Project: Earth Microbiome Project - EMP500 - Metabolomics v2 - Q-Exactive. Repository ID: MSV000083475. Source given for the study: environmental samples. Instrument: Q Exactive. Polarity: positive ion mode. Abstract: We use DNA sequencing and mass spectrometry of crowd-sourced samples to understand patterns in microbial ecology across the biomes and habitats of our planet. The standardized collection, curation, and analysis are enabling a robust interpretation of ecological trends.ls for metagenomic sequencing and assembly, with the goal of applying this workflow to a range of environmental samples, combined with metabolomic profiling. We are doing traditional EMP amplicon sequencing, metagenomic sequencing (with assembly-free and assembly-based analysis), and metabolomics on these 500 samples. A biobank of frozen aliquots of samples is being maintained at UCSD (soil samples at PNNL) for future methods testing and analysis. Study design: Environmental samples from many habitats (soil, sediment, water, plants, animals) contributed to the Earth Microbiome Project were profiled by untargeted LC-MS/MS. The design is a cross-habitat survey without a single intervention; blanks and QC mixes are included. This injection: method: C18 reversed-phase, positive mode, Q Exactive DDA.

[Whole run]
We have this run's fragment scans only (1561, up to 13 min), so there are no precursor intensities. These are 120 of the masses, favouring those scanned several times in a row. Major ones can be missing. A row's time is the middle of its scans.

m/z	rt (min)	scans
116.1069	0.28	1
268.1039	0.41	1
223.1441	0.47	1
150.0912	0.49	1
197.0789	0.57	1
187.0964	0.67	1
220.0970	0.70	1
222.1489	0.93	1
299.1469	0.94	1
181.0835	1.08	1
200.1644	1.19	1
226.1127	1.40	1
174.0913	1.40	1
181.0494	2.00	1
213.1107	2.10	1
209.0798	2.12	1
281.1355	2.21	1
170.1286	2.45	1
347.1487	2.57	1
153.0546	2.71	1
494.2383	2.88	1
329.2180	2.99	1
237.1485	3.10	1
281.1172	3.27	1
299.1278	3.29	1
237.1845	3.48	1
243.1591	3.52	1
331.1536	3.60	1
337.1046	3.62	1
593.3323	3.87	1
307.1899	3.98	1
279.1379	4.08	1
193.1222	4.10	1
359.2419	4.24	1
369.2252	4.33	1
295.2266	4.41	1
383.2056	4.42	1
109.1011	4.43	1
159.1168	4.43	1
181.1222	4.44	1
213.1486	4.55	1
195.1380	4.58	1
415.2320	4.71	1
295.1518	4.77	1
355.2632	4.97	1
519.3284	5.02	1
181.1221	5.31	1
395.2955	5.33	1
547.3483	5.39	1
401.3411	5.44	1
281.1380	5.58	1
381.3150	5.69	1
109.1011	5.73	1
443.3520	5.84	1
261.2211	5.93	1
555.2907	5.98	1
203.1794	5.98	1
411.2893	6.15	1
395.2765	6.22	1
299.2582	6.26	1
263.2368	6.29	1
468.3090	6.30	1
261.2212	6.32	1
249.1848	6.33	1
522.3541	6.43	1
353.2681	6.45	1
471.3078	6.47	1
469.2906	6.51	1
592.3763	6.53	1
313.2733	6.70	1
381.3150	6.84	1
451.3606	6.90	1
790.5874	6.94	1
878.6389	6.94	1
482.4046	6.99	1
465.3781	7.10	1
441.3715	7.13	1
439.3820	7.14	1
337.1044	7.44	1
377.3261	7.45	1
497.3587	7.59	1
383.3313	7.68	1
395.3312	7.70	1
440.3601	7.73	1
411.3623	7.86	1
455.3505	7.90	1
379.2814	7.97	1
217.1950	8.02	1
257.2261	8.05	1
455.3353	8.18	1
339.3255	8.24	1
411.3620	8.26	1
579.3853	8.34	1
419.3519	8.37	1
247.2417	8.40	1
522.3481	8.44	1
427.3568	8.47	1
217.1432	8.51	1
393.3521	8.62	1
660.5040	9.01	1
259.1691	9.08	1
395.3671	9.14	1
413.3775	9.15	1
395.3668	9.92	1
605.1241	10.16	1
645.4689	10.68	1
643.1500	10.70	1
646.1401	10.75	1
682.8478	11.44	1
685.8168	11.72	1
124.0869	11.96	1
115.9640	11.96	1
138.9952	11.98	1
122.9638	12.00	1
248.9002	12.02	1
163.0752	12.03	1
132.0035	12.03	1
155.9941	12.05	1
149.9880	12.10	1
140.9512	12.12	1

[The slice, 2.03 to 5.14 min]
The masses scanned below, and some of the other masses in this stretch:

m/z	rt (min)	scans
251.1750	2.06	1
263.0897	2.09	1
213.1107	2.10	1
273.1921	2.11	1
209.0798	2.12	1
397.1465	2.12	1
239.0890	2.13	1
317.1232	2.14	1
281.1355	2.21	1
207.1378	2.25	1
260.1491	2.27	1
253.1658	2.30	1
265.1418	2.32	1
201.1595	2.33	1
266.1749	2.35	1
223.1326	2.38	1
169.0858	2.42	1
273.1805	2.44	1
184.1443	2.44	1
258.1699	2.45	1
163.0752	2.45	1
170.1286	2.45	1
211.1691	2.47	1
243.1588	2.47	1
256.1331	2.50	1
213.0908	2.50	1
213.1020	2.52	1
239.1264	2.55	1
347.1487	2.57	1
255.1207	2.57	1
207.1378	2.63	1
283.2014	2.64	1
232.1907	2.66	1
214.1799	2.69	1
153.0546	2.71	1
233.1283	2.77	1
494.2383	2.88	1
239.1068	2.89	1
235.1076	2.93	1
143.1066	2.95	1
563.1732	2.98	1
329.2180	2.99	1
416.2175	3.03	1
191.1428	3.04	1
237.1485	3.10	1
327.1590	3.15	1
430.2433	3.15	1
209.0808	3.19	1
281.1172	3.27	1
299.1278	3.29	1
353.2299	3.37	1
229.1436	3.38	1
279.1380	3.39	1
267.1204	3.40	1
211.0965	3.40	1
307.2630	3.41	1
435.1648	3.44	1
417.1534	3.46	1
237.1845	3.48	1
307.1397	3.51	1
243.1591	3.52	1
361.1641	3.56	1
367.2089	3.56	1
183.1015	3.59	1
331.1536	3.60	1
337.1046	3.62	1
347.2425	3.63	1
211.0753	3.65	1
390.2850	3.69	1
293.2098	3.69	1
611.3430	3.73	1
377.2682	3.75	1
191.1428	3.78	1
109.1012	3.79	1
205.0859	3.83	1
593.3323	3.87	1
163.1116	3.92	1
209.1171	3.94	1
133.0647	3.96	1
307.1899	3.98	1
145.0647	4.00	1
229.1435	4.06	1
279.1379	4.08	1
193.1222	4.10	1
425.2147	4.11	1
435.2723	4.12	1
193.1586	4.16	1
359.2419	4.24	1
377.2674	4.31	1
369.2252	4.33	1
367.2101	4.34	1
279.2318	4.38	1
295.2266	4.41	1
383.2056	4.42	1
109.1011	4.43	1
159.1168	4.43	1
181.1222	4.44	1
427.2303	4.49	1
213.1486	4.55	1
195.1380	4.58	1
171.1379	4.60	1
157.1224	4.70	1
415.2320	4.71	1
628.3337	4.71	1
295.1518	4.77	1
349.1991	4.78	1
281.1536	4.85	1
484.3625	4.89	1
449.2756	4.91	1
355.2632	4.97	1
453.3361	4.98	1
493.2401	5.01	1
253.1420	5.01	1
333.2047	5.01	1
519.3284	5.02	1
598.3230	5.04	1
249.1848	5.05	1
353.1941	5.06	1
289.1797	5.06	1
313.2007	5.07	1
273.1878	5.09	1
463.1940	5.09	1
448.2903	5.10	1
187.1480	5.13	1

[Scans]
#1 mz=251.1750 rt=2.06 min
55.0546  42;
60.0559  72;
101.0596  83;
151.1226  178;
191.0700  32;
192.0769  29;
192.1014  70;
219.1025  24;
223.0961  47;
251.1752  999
Best ion formula, uncertain: C14H23N2O2+. Estimated probability 0.75.
Peak assignments:
  251.1752: precursor
  192.1014: C11H14NO2+
  151.1226: C9H15N2+
  101.0596: C5H9O2+
  55.0546: C4H7+

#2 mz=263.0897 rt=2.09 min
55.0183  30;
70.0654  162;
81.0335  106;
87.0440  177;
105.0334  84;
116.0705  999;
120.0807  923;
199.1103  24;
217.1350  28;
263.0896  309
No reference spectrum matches. No formula scored well. Fragments with one fitting formula: 120.0807 C8H10N+, 116.0705 C5H10NO2+, 87.0440 C4H7O2+, 81.0335 C5H5O+, 70.0654 C4H8N+. Commonly read as 120.0807 (phenylalanine immonium), 70.0654 (proline immonium), though other structures fit.

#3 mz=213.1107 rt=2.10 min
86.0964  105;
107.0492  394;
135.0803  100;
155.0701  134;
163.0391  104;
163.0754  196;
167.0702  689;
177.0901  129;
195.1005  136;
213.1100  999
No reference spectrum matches. No formula scored well. Neutral losses: H2O to 195.1005, 2 H2O to 177.0901. Fragments with one fitting formula: 167.0702 C9H11O3+, 155.0701 C8H11O3+, 135.0803 C9H11O+, 107.0492 C7H7O+.

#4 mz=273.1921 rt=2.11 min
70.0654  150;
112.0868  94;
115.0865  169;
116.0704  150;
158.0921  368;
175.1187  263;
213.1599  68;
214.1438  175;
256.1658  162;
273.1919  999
Tentative: Arg-C6:0 (C12H24N4O3, [M+H]+), CCCCCC(=O)NC(CCCNC(=N)N)C(=O)O, or a close isomer.
Peak assignments:
  273.1919: precursor
  256.1658: C12H22N3O3+
  214.1438: C11H20NO3+
  213.1599: C11H21N2O2+
  175.1187: C6H15N4O2+
  158.0921: C6H12N3O2+
  116.0704: C5H10NO2+
  115.0865: C5H11N2O+
  112.0868: C5H10N3+

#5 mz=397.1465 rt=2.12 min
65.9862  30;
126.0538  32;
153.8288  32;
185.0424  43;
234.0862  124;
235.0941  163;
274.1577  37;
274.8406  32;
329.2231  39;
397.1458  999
C17H26NaO9+; most likely C17H26O9 as [M+Na]+. No structure assigned. This scan alone may not settle the call. Estimated probability 0.81.
Peak assignments:
  397.1458: precursor
  235.0941: C11H16NaO4+
  234.0862: C11H15NaO4+•
  185.0424: C6H10NaO5+
Ranked candidates for C17H26O9 [M+Na]+:
  Dihydrosyringin, COc1cc(CCCO)cc(OC)c1OC1OC(CO)C(O)C(O)C1O 0.20
  COc1cc(CCCO)cc(CO)c1OC1OC(CO)C(O)C(O)C1O 0.07
  not listed 0.73

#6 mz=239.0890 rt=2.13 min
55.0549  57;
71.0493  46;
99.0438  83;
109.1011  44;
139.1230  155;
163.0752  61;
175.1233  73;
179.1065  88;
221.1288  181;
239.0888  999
Composition C10H16NaO5+; not identified further. This ion alone may not settle the call.

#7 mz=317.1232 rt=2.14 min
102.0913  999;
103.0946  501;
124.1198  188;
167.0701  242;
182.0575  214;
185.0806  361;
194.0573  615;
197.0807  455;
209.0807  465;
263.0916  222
C14H21O8+; most likely C14H20O8 as [M+H]+. No structure assigned. Estimated probability 0.95.
Peak assignments:
  263.0916: C14H15O5+
  209.0807: C11H13O4+
  197.0807: C10H13O4+
  194.0573: C10H10O4+•
  185.0806: C9H13O4+
  182.0575: C9H10O4+•
  167.0701: C9H11O3+

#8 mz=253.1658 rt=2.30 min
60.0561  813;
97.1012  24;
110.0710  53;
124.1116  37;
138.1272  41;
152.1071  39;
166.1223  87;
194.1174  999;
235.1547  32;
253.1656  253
Best ion formula, uncertain: C12H21N4O2+. Estimated probability 0.61.
Peak assignments:
  253.1656: precursor
  194.1174: C11H16NO2+
  166.1223: C10H16NO+
  138.1272: C9H16N+
  110.0710: C5H8N3+

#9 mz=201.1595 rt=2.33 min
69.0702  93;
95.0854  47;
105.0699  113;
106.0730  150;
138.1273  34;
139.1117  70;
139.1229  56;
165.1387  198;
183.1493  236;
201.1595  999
Composition C10H21N2O2+; not identified further. Estimated probability 0.92.
Peak assignments:
  201.1595: precursor
  183.1493: C10H19N2O+
  165.1387: C10H17N2+
  139.1229: C8H15N2+
  139.1117: C9H15O+
  138.1273: C9H16N+
  105.0699: C8H9+
  95.0854: C7H11+
  69.0702: C5H9+

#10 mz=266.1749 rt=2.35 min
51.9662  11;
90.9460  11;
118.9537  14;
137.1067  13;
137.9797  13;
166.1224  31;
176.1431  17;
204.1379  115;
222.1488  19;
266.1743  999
Composition C15H24NO3+; not identified further. Estimated probability 0.99.
Peak assignments:
  266.1743: precursor
  222.1488: C13H20NO2+
  204.1379: C13H18NO+
  176.1431: C12H18N+
  166.1224: C10H16NO+
Ranked candidates for C15H23NO3 [M+H]+:
  O=C1CCCC2CC3(CCC24CCCN14)OCCO3 0.11
  not listed 0.89

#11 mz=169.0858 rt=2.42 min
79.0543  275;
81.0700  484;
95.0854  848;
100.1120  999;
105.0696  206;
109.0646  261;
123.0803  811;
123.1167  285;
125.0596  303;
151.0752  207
Composition C9H13O3+; not identified further. Estimated probability 1.00.
Peak assignments:
  151.0752: C9H11O2+
  125.0596: C7H9O2+
  123.0803: C8H11O+
  109.0646: C7H9O+
  105.0696: C8H9+
  95.0854: C7H11+
  81.0700: C6H9+
  79.0543: C6H7+

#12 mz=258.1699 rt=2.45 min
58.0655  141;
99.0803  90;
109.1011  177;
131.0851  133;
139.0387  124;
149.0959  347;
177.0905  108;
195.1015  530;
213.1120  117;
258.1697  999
Composition C13H24NO4+; not identified further. Estimated probability 0.99.
Peak assignments:
  258.1697: precursor
  213.1120: C11H17O4+
  195.1015: C11H15O3+
  177.0905: C11H13O2+
  149.0959: C10H13O+
  139.0387: C7H7O3+
  131.0851: C10H11+
  109.1011: C8H13+
  99.0803: C6H11O+
  58.0655: C3H8N+

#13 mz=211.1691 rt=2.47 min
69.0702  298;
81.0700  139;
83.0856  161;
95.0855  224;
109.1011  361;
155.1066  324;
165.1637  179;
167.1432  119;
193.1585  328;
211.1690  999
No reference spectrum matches. No formula scored well. Neutral losses: H2O to 193.1585, CH2O2 to 165.1637, C4H8 to 155.1066. Fragments with one fitting formula: 167.1432 C11H19O+, 165.1637 C12H21+, 155.1066 C9H15O2+, 109.1011 C8H13+, 95.0855 C7H11+, 83.0856 C6H11+, 81.0700 C6H9+, 69.0702 C5H9+.

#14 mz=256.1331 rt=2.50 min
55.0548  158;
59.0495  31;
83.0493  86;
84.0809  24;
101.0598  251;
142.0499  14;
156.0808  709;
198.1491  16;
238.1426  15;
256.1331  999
C16H18NO2+; most likely C16H18NO2 as [M]+. No structure assigned. Estimated probability 0.93. Likely class: Pyridines and derivatives.
Peak assignments:
  256.1331: precursor
  156.0808: C11H10N+
  101.0598: C5H9O2+
  83.0493: C5H7O+
  59.0495: C3H7O+
  55.0548: C4H7+
Ranked candidates for C16H18NO2 [M]+:
  O=C(O)CCCC[n+]1ccc(-c2ccccc2)cc1 (in silico) 0.18
  O=C(O)CCCC[n+]1cccc(-c2ccccc2)c1 (in silico) 0.03
  not listed 0.79

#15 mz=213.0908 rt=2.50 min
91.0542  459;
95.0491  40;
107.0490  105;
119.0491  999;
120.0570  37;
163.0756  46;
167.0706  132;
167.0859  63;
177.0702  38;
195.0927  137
Composition C14H13O2+; not identified further. Estimated probability 1.00. Likely class: Stilbenes.
Peak assignments:
  167.0859: C13H11+
  163.0756: C10H11O2+
  119.0491: C8H7O+
  107.0490: C7H7O+
  91.0542: C7H7+

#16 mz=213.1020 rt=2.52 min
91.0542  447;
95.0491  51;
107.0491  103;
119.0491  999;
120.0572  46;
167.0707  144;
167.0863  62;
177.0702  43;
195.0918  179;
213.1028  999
C13H13N2O+; most likely C13H12N2O as [M+H]+. No structure assigned. Estimated probability 0.91.
Peak assignments:
  213.1028: precursor
  195.0918: C13H11N2+
  119.0491: C8H7O+
  107.0491: C7H7O+
  95.0491: C6H7O+
  91.0542: C7H7+

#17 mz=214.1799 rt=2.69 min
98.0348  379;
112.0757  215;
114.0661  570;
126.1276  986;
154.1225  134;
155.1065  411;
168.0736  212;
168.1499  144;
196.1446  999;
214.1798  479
Composition C12H24NO2+; not identified further. Estimated probability 0.93.
Peak assignments:
  214.1798: precursor
  155.1065: C9H15O2+
  154.1225: C9H16NO+
  126.1276: C8H16N+
  112.0757: C6H10NO+

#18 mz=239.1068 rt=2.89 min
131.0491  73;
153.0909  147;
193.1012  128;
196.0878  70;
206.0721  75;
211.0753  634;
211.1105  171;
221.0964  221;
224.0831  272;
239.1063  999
Composition C16H15O2+; not identified further. Estimated probability 1.00.
Peak assignments:
  239.1063: precursor
  224.0831: C15H12O2+•
  221.0964: C16H13O+
  211.0753: C14H11O2+
  206.0721: C15H10O+•
  196.0878: C14H12O+•
  193.1012: C15H13+
  131.0491: C9H7O+

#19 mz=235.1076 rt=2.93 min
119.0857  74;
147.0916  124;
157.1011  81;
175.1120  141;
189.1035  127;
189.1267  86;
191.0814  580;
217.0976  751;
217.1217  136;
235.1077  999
C12H15N2O3+; most likely C12H14N2O3 as [M+H]+. No structure assigned. Estimated probability 0.93.
Peak assignments:
  235.1077: precursor
  217.0976: C12H13N2O2+
  191.0814: C10H11N2O2+
  147.0916: C9H11N2+
  119.0857: C9H11+
Ranked candidates for C12H14N2O3 [M+H]+:
  4-(2-hydroxyethyl)-6,7-dimethyl-1H-quinoxaline-2,3-dione, Cc1cc2[nH]c(=O)c(=O)n(CCO)c2cc1C 0.29
  not listed 0.71

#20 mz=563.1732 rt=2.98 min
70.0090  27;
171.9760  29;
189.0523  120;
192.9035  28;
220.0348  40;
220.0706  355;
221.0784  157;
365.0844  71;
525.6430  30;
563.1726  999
C25H32NaO13+; most likely C25H32O13 as [M+Na]+. No structure assigned. Estimated probability 0.91. Likely class: Tannins.
Peak assignments:
  563.1726: precursor
  365.0844: C15H18NaO9+
  221.0784: C10H14NaO4+
  220.0706: C10H13NaO4+•
  220.0348: C9H9NaO5+•
  189.0523: C9H10NaO3+

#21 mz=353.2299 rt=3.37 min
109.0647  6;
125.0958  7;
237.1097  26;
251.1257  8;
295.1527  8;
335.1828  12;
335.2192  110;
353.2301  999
C18H34NaO5+; most likely C18H34O5 as [M+Na]+. No structure assigned. Estimated probability 0.98.
Peak assignments:
  353.2301: precursor
  335.2192: C18H32NaO4+
  251.1257: C12H20NaO4+
  237.1097: C11H18NaO4+
  125.0958: C8H13O+
  109.0647: C7H9O+

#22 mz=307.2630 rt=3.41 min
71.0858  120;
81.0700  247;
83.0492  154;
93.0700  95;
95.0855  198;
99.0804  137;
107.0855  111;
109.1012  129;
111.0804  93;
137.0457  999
C20H35O2+; most likely C20H34O2 as [M+H]+. No structure assigned. Estimated probability 0.82.
Peak assignments:
  111.0804: C7H11O+
  109.1012: C8H13+
  107.0855: C8H11+
  99.0804: C6H11O+
  95.0855: C7H11+
  93.0700: C7H9+
  83.0492: C5H7O+
  81.0700: C6H9+
  71.0858: C5H11+

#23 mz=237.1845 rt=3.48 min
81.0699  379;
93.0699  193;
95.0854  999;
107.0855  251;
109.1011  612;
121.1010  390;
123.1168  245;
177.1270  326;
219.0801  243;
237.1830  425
C15H25O2+; most likely C15H24O2 as [M+H]+. No structure assigned. Estimated probability 0.71.
Peak assignments:
  237.1830: precursor
  177.1270: C12H17O+
  123.1168: C9H15+
  109.1011: C8H13+
  107.0855: C8H11+
  95.0854: C7H11+
  93.0699: C7H9+
  81.0699: C6H9+

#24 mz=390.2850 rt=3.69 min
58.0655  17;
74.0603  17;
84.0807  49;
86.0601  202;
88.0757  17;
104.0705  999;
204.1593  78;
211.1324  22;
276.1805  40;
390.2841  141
Best ion formula, uncertain: C20H40NO6+. This ion alone may not settle the call. Estimated probability 0.63.
Peak assignments:
  390.2841: precursor
  204.1593: C10H22NO3+
  104.0705: C4H10NO2+
  86.0601: C4H8NO+
  84.0807: C5H10N+

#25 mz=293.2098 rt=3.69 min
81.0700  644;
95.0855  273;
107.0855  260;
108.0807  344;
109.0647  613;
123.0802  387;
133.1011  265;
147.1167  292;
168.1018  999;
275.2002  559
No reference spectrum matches. No formula scored well. Neutral losses: H2O to 275.2002. Fragments with one fitting formula: 147.1167 C11H15+, 133.1011 C10H13+, 123.0802 C8H11O+, 109.0647 C7H9O+, 107.0855 C8H11+, 95.0855 C7H11+, 81.0700 C6H9+.

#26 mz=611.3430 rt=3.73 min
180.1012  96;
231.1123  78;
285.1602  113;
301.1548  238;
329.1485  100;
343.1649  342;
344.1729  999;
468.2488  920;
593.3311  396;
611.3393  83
C33H47N4O7+; most likely C33H46N4O7 as [M+H]+. No structure assigned. Estimated probability 0.94. Likely class: Tetrapyrroles and derivatives.
Peak assignments:
  611.3393: precursor
  593.3311: C33H45N4O6+
  468.2488: C26H34N3O5+
  344.1729: C19H24N2O4+•
  343.1649: C19H23N2O4+
  329.1485: C18H21N2O4+
  301.1548: C17H21N2O3+
  285.1602: C17H21N2O2+
  231.1123: C13H15N2O2+
  180.1012: C10H14NO2+

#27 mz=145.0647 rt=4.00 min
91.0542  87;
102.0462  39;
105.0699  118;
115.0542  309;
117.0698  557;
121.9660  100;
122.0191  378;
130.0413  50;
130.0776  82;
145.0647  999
Composition C10H9O+; not identified further. Estimated probability 1.00.
Peak assignments:
  145.0647: precursor
  117.0698: C9H9+
  115.0542: C9H7+
  91.0542: C7H7+

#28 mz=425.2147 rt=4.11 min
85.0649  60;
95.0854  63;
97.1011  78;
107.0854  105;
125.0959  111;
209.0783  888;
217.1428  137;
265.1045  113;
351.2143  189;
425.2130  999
C20H34NaO8+; most likely C20H34O8 as [M+Na]+. No structure assigned. Estimated probability 0.91.
Peak assignments:
  425.2130: precursor
  351.2143: C18H32NaO5+
  265.1045: C12H18NaO5+
  217.1428: C11H21O4+
  209.0783: C9H14NaO4+
  125.0959: C8H13O+
  107.0854: C8H11+
  97.1011: C7H13+
  95.0854: C7H11+
  85.0649: C5H9O+

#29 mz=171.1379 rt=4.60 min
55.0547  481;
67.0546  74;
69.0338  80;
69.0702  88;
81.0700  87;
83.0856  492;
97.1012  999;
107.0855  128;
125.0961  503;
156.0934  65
Tentatively the lipid FA 8:1 ethyl ester (C10H18O2, [M+H]+). Estimated probability 0.67.
Peak assignments:
  125.0961: C8H13O+
  107.0855: C8H11+
  97.1012: C7H13+
  83.0856: C6H11+
  81.0700: C6H9+
  69.0702: C5H9+
  69.0338: C4H5O+
  67.0546: C5H7+
  55.0547: C4H7+

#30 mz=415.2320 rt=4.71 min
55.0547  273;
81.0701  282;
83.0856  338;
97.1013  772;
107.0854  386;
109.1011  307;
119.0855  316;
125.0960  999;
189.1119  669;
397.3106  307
Composition C21H35O8+; not identified further. This scan alone may not settle the call. Estimated probability 0.92.
Peak assignments:
  189.1119: C9H17O4+
  125.0960: C8H13O+
  119.0855: C9H11+
  109.1011: C8H13+
  107.0854: C8H11+
  97.1013: C7H13+
  83.0856: C6H11+
  81.0701: C6H9+
  55.0547: C4H7+

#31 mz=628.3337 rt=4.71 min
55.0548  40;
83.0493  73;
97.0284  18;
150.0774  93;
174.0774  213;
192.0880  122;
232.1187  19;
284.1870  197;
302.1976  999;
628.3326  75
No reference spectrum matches. Tentative formulas, best first: C32H46N5O8+, score 0.28. Fragments with one fitting formula: 174.0774 C8H8N5+, 150.0774 C6H8N5+, 83.0493 C5H7O+.

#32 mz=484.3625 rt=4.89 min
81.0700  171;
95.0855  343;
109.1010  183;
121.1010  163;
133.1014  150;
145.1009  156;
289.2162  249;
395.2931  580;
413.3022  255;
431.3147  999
C27H50NO6+; most likely C27H46O6 as [M+NH4]+. No structure assigned. Estimated probability 0.97. Likely class: Steroids and steroid derivatives.
Peak assignments:
  431.3147: C27H43O4+
  395.2931: C27H39O2+
  145.1009: C11H13+
  133.1014: C10H13+
  109.1010: C8H13+
  95.0855: C7H11+
  81.0700: C6H9+

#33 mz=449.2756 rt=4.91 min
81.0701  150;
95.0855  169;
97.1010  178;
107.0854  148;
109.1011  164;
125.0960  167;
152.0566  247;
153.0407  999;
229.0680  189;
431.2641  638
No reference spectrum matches. Tentative formulas, best first: C23H37N4O5+, score 0.63. The first would be C23H36N4O5 as [M+H]+. If C23H37N4O5+: fragments: 431.2641 C23H35N4O4+, 153.0407 C5H5N4O2+, 125.0960 C8H13O+, 109.1011 C8H13+, 107.0854 C8H11+, 97.1010 C7H13+, 95.0855 C7H11+, 81.0701 C6H9+. Neutral losses: H2O to 431.2641.

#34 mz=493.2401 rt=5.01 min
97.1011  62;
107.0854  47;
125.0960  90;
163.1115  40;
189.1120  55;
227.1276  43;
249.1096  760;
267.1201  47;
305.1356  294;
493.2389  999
C24H38NaO9+; most likely C24H38O9 as [M+Na]+. No structure assigned. Estimated probability 0.85.
Peak assignments:
  493.2389: precursor
  305.1356: C15H22NaO5+
  267.1201: C12H20NaO5+
  249.1096: C12H18NaO4+
  227.1276: C12H19O4+
  189.1120: C9H17O4+
  163.1115: C11H15O+
  125.0960: C8H13O+
  107.0854: C8H11+
  97.1011: C7H13+

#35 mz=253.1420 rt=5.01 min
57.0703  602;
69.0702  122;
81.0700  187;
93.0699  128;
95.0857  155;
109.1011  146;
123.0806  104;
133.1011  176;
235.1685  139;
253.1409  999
Best ion formula, uncertain: C12H22NaO4+. Estimated probability 0.78.
Peak assignments:
  253.1409: precursor
  133.1011: C10H13+
  123.0806: C8H11O+
  109.1011: C8H13+
  95.0857: C7H11+
  93.0699: C7H9+
  81.0700: C6H9+
  69.0702: C5H9+
  57.0703: C4H9+

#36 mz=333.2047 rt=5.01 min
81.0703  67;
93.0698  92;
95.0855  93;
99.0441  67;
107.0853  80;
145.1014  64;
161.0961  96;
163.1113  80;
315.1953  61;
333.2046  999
Best ion formula, uncertain: C18H30NaO4+. Estimated probability 0.59.
Peak assignments:
  333.2046: precursor
  163.1113: C11H15O+
  161.0961: C11H13O+
  145.1014: C11H13+
  107.0853: C8H11+
  99.0441: C5H7O2+
  95.0855: C7H11+
  93.0698: C7H9+
  81.0703: C6H9+

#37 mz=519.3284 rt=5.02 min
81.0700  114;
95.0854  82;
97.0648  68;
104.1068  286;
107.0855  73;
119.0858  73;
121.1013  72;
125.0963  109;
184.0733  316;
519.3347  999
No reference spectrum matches. No formula scored well. Fragments with one fitting formula: 125.0963 C8H13O+, 119.0858 C9H11+, 107.0855 C8H11+, 104.1068 C5H14NO+, 97.0648 C6H9O+, 95.0854 C7H11+, 81.0700 C6H9+. Commonly read as 104.1068 (choline), though other structures fit.

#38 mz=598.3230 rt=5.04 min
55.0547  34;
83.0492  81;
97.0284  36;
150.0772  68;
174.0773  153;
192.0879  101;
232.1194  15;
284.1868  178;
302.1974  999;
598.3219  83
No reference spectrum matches. Tentative formulas, best first: C31H44N5O7+, score 0.32. Fragments with one fitting formula: 174.0773 C8H8N5+, 150.0772 C6H8N5+, 83.0492 C5H7O+.

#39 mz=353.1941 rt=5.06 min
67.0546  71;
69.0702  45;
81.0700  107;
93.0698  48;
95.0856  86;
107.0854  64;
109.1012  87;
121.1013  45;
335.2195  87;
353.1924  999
Best ion formula, uncertain: C17H30NaO6+. This ion alone may not settle the call. Estimated probability 0.70.
Peak assignments:
  353.1924: precursor
  109.1012: C8H13+
  107.0854: C8H11+
  95.0856: C7H11+
  93.0698: C7H9+
  81.0700: C6H9+
  69.0702: C5H9+
  67.0546: C5H7+

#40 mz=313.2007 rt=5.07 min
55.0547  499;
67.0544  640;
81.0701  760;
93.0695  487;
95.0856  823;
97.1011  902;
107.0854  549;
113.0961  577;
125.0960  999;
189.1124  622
Best ion formula, uncertain: C17H29O5+. This scan alone may not settle the call. Estimated probability 0.86.
Peak assignments:
  189.1124: C9H17O4+
  125.0960: C8H13O+
  113.0961: C7H13O+
  107.0854: C8H11+
  97.1011: C7H13+
  95.0856: C7H11+
  93.0695: C7H9+
  81.0701: C6H9+
  67.0544: C5H7+
  55.0547: C4H7+

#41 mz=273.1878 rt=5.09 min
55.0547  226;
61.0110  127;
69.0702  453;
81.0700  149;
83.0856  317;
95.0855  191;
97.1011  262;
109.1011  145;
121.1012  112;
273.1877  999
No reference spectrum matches. Tentative formulas, best first: C15H29O2S+, score 0.89. If C15H29O2S+: peaks explained: 109.1011 C8H13+, 97.1011 C7H13+, 95.0855 C7H11+, 83.0856 C6H11+, 81.0700 C6H9+, 69.0702 C5H9+, 61.0110 C2H5S+, 55.0547 C4H7+.

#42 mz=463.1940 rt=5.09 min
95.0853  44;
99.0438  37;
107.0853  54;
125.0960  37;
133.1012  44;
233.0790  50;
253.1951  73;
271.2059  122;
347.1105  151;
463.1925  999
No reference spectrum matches. Tentative formulas, best first: C22H32NaO9+, score 0.24; C28H31O4S+, score 0.10. Fragments with one fitting formula: 133.1012 C10H13+, 125.0960 C8H13O+, 107.0853 C8H11+, 99.0438 C5H7O2+, 95.0853 C7H11+.

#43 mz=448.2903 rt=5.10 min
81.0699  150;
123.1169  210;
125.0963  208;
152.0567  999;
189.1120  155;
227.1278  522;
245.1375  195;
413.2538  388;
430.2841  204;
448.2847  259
Composition C22H42NO8+; not identified further. This scan alone may not settle the call. Estimated probability 0.97.
Peak assignments:
  413.2538: C22H37O7+
  245.1375: C12H21O5+
  227.1278: C12H19O4+
  189.1120: C9H17O4+
  125.0963: C8H13O+
  123.1169: C9H15+
  81.0699: C6H9+

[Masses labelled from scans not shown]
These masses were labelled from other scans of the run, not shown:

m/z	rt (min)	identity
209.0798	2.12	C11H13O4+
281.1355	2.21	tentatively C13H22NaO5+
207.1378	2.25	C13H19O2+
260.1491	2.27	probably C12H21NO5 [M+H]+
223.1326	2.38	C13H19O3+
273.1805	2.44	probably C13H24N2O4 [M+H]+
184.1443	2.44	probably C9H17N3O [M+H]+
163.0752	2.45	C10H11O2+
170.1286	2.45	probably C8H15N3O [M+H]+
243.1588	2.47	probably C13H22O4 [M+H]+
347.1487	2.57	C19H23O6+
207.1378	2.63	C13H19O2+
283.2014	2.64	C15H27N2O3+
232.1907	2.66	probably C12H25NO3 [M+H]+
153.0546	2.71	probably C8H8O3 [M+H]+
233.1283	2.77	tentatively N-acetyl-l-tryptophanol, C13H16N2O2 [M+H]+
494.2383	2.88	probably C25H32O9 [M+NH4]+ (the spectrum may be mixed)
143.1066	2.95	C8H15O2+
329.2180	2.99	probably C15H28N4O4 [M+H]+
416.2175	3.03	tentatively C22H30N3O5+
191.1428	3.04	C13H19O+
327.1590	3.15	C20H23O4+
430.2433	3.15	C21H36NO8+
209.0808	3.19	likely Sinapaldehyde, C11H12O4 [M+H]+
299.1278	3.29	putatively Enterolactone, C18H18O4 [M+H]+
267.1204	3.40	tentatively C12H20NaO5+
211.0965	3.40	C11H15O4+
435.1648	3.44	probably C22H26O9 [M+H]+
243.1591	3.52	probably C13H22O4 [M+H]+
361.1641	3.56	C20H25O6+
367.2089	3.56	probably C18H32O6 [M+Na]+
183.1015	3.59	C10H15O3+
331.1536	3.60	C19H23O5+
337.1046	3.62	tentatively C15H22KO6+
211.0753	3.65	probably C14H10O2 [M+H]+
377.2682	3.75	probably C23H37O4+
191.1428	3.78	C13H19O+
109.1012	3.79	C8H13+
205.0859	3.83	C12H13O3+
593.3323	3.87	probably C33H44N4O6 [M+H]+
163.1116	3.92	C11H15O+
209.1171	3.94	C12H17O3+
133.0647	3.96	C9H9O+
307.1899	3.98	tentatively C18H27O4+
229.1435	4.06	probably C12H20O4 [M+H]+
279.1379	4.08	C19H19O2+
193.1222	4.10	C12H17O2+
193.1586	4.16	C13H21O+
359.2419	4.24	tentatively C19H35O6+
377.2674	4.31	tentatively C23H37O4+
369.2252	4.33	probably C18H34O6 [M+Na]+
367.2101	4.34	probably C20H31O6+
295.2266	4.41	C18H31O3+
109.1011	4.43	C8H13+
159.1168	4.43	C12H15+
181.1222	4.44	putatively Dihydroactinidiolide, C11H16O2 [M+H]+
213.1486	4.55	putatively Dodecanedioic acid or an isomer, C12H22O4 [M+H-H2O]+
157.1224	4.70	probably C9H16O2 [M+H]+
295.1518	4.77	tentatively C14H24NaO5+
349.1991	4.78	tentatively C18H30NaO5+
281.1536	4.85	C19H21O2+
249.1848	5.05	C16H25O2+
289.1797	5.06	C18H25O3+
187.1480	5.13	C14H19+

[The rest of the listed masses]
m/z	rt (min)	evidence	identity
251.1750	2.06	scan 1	tentatively C14H23N2O2+
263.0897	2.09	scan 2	unknown
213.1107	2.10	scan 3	unknown
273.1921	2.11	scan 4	tentatively Arg-C6:0 or an isomer, C12H24N4O3 [M+H]+
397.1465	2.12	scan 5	probably C17H26O9 [M+Na]+
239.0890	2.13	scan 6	probably C10H16NaO5+
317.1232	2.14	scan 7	probably C14H20O8 [M+H]+
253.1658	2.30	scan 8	tentatively C12H21N4O2+
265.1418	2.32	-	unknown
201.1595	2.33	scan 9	C10H21N2O2+
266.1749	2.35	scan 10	C15H24NO3+
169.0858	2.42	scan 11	C9H13O3+
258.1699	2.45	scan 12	C13H24NO4+
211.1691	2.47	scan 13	unknown
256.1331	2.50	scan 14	probably C16H18NO2 [M]+
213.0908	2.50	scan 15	C14H13O2+
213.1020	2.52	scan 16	probably C13H12N2O [M+H]+
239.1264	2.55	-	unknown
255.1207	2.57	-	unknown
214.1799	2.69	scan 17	C12H24NO2+
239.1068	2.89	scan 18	C16H15O2+
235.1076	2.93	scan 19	probably C12H14N2O3 [M+H]+
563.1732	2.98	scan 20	probably C25H32O13 [M+Na]+
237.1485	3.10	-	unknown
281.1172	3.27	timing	probably [M+H-H2O]+ of the molecule that gives 299.1278 (putatively Enterolactone)
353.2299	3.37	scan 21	probably C18H34O5 [M+Na]+
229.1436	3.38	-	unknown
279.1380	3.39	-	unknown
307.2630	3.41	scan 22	probably C20H34O2 [M+H]+
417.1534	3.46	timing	probably [M+H-H2O]+ of the molecule that gives 435.1648 (C22H26O9)
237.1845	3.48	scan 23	probably C15H24O2 [M+H]+
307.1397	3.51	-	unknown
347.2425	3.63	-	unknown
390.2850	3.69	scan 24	tentatively C20H40NO6+
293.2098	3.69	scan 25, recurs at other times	unknown (perhaps background, or a peak's tail)
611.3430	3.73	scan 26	probably C33H46N4O7 [M+H]+
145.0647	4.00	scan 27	C10H9O+
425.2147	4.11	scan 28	probably C20H34O8 [M+Na]+
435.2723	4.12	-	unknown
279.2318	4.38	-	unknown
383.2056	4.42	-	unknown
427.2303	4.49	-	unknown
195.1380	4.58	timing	probably [M+H-2H2O]+ of the molecule that gives 213.1486 (putatively Dodecanedioic acid or an isomer)
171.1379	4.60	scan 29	tentatively FA 8:1 ethyl ester, C10H18O2 [M+H]+
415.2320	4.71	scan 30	probably C21H35O8+
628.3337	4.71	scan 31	unknown
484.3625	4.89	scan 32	probably C27H46O6 [M+NH4]+
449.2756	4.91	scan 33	unknown
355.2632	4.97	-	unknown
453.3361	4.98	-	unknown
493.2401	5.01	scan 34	probably C24H38O9 [M+Na]+
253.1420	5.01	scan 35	tentatively C12H22NaO4+
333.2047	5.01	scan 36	tentatively C18H30NaO4+
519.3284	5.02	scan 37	unknown
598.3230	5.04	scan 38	unknown
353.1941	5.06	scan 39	tentatively C17H30NaO6+
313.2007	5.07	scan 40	tentatively C17H29O5+
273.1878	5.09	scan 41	unknown
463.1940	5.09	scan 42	unknown
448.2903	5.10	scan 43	probably C22H42NO8+

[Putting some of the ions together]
- At 3.29 min, 2 masses probably come from one molecule, putatively Enterolactone (C18H18O4): 299.1278 [M+H]+ and 281.1172 [M+H-H2O]+.
- At 3.44 min, 2 masses probably come from one molecule, C22H26O9: 435.1648 [M+H]+ and 417.1534 [M+H-H2O]+.
- At 4.55 min, 2 masses probably come from one molecule, putatively Dodecanedioic acid or an isomer (C12H22O4): 213.1486 [M+H-H2O]+ and 195.1380 [M+H-2H2O]+.